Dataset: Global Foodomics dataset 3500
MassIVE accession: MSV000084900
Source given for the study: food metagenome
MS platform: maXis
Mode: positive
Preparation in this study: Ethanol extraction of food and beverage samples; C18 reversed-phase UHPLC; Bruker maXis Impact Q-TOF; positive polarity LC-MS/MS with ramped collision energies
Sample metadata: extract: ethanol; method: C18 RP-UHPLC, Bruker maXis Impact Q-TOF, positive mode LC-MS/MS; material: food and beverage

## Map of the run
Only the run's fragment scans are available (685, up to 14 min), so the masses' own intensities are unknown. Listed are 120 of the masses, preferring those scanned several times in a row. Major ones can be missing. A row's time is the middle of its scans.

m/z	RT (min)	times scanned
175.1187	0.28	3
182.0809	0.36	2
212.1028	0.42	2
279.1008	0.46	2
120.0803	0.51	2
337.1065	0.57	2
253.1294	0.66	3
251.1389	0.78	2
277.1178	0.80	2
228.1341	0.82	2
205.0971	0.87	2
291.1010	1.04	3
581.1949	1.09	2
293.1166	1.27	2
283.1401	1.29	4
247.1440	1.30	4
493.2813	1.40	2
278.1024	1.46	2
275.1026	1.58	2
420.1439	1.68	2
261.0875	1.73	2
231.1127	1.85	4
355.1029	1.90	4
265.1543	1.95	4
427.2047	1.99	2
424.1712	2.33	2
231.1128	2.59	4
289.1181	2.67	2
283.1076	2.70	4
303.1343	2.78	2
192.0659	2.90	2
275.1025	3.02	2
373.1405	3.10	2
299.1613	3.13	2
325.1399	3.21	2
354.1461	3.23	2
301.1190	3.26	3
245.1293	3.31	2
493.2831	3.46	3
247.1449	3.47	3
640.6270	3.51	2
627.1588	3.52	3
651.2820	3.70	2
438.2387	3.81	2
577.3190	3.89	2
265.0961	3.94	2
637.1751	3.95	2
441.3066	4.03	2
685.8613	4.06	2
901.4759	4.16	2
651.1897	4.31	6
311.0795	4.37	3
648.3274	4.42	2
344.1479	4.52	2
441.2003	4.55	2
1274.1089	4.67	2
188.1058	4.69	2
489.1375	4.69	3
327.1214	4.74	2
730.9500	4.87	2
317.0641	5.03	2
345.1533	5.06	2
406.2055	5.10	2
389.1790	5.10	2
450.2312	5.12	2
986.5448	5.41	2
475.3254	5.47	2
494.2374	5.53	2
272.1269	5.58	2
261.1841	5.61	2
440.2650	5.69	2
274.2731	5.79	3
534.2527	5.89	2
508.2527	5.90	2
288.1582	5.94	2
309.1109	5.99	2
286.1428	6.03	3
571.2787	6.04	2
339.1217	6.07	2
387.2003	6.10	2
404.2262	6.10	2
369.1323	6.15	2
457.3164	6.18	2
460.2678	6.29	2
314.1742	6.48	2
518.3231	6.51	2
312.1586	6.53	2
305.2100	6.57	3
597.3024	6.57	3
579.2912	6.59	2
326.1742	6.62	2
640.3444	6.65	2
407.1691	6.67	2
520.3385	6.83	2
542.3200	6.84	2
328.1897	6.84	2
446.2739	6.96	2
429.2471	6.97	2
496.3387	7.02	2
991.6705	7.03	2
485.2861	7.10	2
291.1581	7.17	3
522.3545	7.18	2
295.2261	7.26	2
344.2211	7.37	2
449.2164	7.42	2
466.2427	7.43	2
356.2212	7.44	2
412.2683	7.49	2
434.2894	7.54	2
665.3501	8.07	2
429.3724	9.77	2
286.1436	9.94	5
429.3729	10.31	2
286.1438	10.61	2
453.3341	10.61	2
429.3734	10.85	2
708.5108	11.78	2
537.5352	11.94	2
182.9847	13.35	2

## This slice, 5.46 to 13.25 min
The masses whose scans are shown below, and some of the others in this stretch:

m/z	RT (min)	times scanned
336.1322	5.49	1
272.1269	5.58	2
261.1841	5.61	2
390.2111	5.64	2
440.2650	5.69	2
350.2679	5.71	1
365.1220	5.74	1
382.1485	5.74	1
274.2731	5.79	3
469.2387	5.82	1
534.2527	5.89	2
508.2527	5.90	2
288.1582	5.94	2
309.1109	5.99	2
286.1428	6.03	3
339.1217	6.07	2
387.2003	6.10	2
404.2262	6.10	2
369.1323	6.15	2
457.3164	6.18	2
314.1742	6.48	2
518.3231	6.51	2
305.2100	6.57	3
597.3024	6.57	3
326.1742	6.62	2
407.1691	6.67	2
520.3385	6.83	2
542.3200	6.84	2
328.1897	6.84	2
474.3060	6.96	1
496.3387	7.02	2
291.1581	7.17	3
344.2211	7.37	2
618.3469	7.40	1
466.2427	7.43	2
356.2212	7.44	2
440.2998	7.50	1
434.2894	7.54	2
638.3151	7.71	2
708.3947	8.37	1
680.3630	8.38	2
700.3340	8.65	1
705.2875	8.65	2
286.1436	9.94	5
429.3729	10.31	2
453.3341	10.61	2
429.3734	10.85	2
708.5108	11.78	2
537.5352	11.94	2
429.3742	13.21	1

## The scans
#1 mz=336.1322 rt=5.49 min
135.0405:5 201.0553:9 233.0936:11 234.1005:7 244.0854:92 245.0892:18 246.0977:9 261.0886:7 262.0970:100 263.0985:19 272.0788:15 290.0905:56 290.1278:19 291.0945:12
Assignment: Ion C19H18N3O3+, likely [M+H]+ of C19H17N3O3; structure open. (p = 0.96)

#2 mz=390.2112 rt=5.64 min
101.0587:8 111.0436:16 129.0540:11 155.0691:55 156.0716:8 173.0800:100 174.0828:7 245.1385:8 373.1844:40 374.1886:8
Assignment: Ion C18H32NO8+, likely [M+NH4]+ of C18H28O8; structure open. (p = 0.98). Likely class: Carboxylic acids and derivatives.
Possible structures for C18H28O8 [M+NH4]+ (probability): O=C1CCCCC(=O)OCCOC(=O)CCCCC(=O)OCCCCO1 (in silico) (0.11); not listed (0.89)

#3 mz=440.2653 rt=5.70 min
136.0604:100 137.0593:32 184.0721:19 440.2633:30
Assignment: Ion C24H34N5O3+, likely [M+H]+ of C24H33N5O3; structure open. (p = 0.74).
Possible structures for C24H33N5O3 [M+H]+ (probability): CCCCCCCC(CC(=O)CCc1ccc(O)c(OC)c1)n1cnc2c(N)ncnc21 (0.12); not listed (0.88)

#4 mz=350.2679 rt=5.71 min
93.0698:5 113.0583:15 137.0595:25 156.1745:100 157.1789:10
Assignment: The ion is C21H36NO3+. (p = 0.96)

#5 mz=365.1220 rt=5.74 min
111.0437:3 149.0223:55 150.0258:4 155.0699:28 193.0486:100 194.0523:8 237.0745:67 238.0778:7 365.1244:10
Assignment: [M+H]+ of C18H20O8; a weak lead is O=C1CCCCC(=O)OCCOC(=O)c2cccc(c2)C(=O)OCCO1 or something close to it. (p = 0.51).
Possible structures for C18H20O8 [M+H]+ (probability): O=C1CCCCC(=O)OCCOC(=O)c2cccc(c2)C(=O)OCCO1 (0.32); O=C1CCCCC(=O)OCCOC(=O)c2ccccc2C(=O)OCCO1 (in silico) (0.04); not listed (0.64)

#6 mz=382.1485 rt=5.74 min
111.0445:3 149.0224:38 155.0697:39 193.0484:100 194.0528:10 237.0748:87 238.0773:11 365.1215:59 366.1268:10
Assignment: Comes out with scan 5, and together they fit one molecule, C18H20O8, as [M+H]+ there and [M+NH4]+ here. The ion is then C18H24NO8+.
Possible structures for C18H20O8 [M+NH4]+ (probability): O=C1CCCCC(=O)OCCOC(=O)c2cccc(c2)C(=O)OCCO1 (0.15); O=C1CCCCC(=O)OCCOC(=O)c2ccccc2C(=O)OCCO1 (in silico) (0.05); O=C1CCCCC(=O)OCCOC(=O)c2ccc(cc2)C(=O)OCCO1 (in silico) (0.03); not listed (0.77)

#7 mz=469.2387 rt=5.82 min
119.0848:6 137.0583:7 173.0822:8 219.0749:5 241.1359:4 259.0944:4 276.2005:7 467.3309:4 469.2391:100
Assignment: Best ion formula, uncertain: C24H37O9+. Another ion of the same compound would help confirm this.

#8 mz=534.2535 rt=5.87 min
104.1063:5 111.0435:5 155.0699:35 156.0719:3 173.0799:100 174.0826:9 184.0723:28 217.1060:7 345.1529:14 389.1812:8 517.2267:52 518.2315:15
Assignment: Ion C24H40NO12+, likely [M+NH4]+ of C24H36O12; structure open. (p = 0.89).
Possible structures for C24H36O12 [M+NH4]+ (probability): O=C1CCCCC(=O)OCCOC(=O)CCCCC(=O)OCCOC(=O)CCCCC(=O)OCCO1 (in silico) (0.22); not listed (0.78)

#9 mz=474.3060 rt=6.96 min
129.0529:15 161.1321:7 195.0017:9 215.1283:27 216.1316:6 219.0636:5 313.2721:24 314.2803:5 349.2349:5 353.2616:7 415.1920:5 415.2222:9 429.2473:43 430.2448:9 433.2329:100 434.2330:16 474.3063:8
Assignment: Neutral losses: C2H7N to 429.2473. By mass alone: 161.1321 C12H17+.

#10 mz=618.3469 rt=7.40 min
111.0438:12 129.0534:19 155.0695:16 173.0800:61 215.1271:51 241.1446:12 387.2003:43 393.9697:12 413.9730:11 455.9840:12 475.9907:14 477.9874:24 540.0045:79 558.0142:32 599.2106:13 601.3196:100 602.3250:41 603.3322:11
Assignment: Best ion formula, uncertain: C26H48N7O10+. The call may need more than this one scan. (p = 0.61)

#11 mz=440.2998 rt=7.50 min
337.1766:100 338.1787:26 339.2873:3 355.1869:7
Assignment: Best ion formula, uncertain: C24H42NO6+. Another ion of the same compound would help confirm this. Much of the strong signal is not assigned to this ion.

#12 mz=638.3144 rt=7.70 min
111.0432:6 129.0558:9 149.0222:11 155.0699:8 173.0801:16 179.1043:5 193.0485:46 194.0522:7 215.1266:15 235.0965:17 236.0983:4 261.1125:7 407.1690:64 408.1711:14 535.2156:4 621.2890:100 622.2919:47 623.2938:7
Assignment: Formula candidates: C27H48N3O14+ 0.09. Neutral losses: NH3 to 621.2890.

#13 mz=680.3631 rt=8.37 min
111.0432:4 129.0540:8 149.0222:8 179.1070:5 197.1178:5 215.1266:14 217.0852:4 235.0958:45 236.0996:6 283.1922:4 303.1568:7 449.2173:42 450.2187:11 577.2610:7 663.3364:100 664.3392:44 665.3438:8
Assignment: Best ion formula, uncertain: C35H54NO12+. (p = 0.51)

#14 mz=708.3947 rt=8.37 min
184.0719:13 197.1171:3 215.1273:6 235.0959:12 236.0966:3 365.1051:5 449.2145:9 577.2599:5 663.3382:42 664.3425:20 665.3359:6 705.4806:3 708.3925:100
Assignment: Formula candidates: C37H58NO12+ 0.15. Neutral losses: C2H7N to 663.3382.

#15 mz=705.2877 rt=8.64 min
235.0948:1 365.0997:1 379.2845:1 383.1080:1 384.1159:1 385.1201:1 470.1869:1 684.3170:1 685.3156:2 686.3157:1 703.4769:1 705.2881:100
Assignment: Ion C37H46NaO12+, likely [M+Na]+ of C37H46O12; structure open. Another ion of the same compound would help confirm this. (p = 0.84)

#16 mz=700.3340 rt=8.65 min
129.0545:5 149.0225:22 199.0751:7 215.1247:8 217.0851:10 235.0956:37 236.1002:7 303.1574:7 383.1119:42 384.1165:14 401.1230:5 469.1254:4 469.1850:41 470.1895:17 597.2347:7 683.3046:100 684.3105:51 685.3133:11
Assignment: Elutes with scan 15, and the two masses fit one molecule, C37H46O12, as [M+Na]+ there and [M+NH4]+ here. So this ion is probably C37H50NO12+.

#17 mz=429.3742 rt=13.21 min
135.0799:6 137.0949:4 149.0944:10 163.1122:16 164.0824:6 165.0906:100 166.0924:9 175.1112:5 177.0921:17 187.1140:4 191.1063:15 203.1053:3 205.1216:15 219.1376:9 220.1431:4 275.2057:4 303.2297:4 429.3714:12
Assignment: Best ion formula, uncertain: C29H49O2+. This scan alone may not settle the call. (p = 0.70).
Possible structures for C29H48O2 [M+H]+ (probability): C=C(C)CCCC(C)CCCC(C)CCCC1(C)CCc2c(C)c(O)c(C)c(C)c2O1 (0.24); not listed (0.76)

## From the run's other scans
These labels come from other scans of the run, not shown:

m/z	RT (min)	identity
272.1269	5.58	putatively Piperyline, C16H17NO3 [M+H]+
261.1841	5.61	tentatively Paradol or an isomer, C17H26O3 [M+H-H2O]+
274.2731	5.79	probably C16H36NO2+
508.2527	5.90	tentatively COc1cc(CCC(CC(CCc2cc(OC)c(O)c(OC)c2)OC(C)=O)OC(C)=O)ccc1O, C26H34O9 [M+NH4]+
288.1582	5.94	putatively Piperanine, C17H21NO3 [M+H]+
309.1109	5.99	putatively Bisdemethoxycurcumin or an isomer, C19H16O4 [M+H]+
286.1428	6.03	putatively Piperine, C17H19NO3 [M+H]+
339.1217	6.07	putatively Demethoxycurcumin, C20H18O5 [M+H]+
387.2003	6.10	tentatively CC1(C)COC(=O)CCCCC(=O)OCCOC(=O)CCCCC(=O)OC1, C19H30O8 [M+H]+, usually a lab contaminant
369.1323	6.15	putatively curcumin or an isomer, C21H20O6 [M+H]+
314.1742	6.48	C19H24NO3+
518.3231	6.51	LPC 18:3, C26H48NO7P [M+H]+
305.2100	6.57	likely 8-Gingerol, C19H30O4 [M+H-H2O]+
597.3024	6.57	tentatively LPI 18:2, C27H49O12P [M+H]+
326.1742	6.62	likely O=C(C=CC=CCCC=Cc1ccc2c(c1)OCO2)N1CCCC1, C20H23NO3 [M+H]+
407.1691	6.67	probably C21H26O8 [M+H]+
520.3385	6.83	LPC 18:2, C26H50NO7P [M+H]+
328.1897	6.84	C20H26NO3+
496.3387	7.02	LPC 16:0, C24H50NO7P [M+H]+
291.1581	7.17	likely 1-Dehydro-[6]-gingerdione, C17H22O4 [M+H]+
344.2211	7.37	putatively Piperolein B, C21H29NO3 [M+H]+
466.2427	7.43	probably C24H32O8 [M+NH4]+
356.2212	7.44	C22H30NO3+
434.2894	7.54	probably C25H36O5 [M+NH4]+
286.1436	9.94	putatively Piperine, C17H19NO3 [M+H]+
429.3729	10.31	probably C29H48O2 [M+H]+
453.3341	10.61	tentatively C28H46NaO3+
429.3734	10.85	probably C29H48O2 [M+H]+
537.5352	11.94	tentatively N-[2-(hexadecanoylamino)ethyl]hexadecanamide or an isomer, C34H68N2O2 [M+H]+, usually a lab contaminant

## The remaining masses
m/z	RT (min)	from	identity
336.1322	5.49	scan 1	probably C19H17N3O3 [M+H]+
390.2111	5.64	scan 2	probably C18H28O8 [M+NH4]+
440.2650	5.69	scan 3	probably C24H33N5O3 [M+H]+
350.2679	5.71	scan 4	C21H36NO3+
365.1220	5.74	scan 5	tentatively O=C1CCCCC(=O)OCCOC(=O)c2cccc(c2)C(=O)OCCO1 or an isomer, C18H20O8 [M+H]+, usually a lab contaminant
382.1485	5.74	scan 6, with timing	probably [M+NH4]+ of the molecule that gives 365.1220 (tentatively O=C1CCCCC(=O)OCCOC(=O)c2cccc(c2)C(=O)OCCO1 or an isomer), usually a lab contaminant
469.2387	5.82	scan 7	tentatively C24H37O9+
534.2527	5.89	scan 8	probably C24H36O12 [M+NH4]+
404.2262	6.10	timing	probably [M+NH4]+ of the molecule that gives 387.2003 (tentatively CC1(C)COC(=O)CCCCC(=O)OCCOC(=O)CCCCC(=O)OC1), usually a lab contaminant
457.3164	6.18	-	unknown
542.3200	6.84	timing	probably [M+Na]+ of the molecule that gives 520.3385 (LPC 18:2)
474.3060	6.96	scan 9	unknown
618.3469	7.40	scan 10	tentatively C26H48N7O10+
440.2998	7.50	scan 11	tentatively C24H42NO6+ (the spectrum may be mixed)
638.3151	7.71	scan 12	unknown
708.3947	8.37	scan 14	unknown
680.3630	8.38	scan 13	tentatively C35H54NO12+
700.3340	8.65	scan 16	probably C37H46O12 [M+NH4]+
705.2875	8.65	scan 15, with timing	probably [M+Na]+ of the molecule that gives 700.3340 (C37H46O12)
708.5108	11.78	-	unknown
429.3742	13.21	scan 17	tentatively C29H49O2+

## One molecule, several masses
- At 5.74 min, 2 masses probably come from one molecule, tentatively O=C1CCCCC(=O)OCCOC(=O)c2cccc(c2)C(=O)OCCO1 or an isomer (C18H20O8), usually a lab contaminant: 365.1220 [M+H]+ and 382.1485 [M+NH4]+.
- At 6.10 min, 2 masses probably come from one molecule, tentatively CC1(C)COC(=O)CCCCC(=O)OCCOC(=O)CCCCC(=O)OC1 (C19H30O8), usually a lab contaminant: 387.2003 [M+H]+ and 404.2262 [M+NH4]+.
- At 6.83 min, 2 masses probably come from one molecule, LPC 18:2 (C26H50NO7P): 520.3385 [M+H]+ and 542.3200 [M+Na]+.
- At 8.65 min, 2 masses probably come from one molecule, C37H46O12: 700.3340 [M+NH4]+ and 705.2875 [M+Na]+.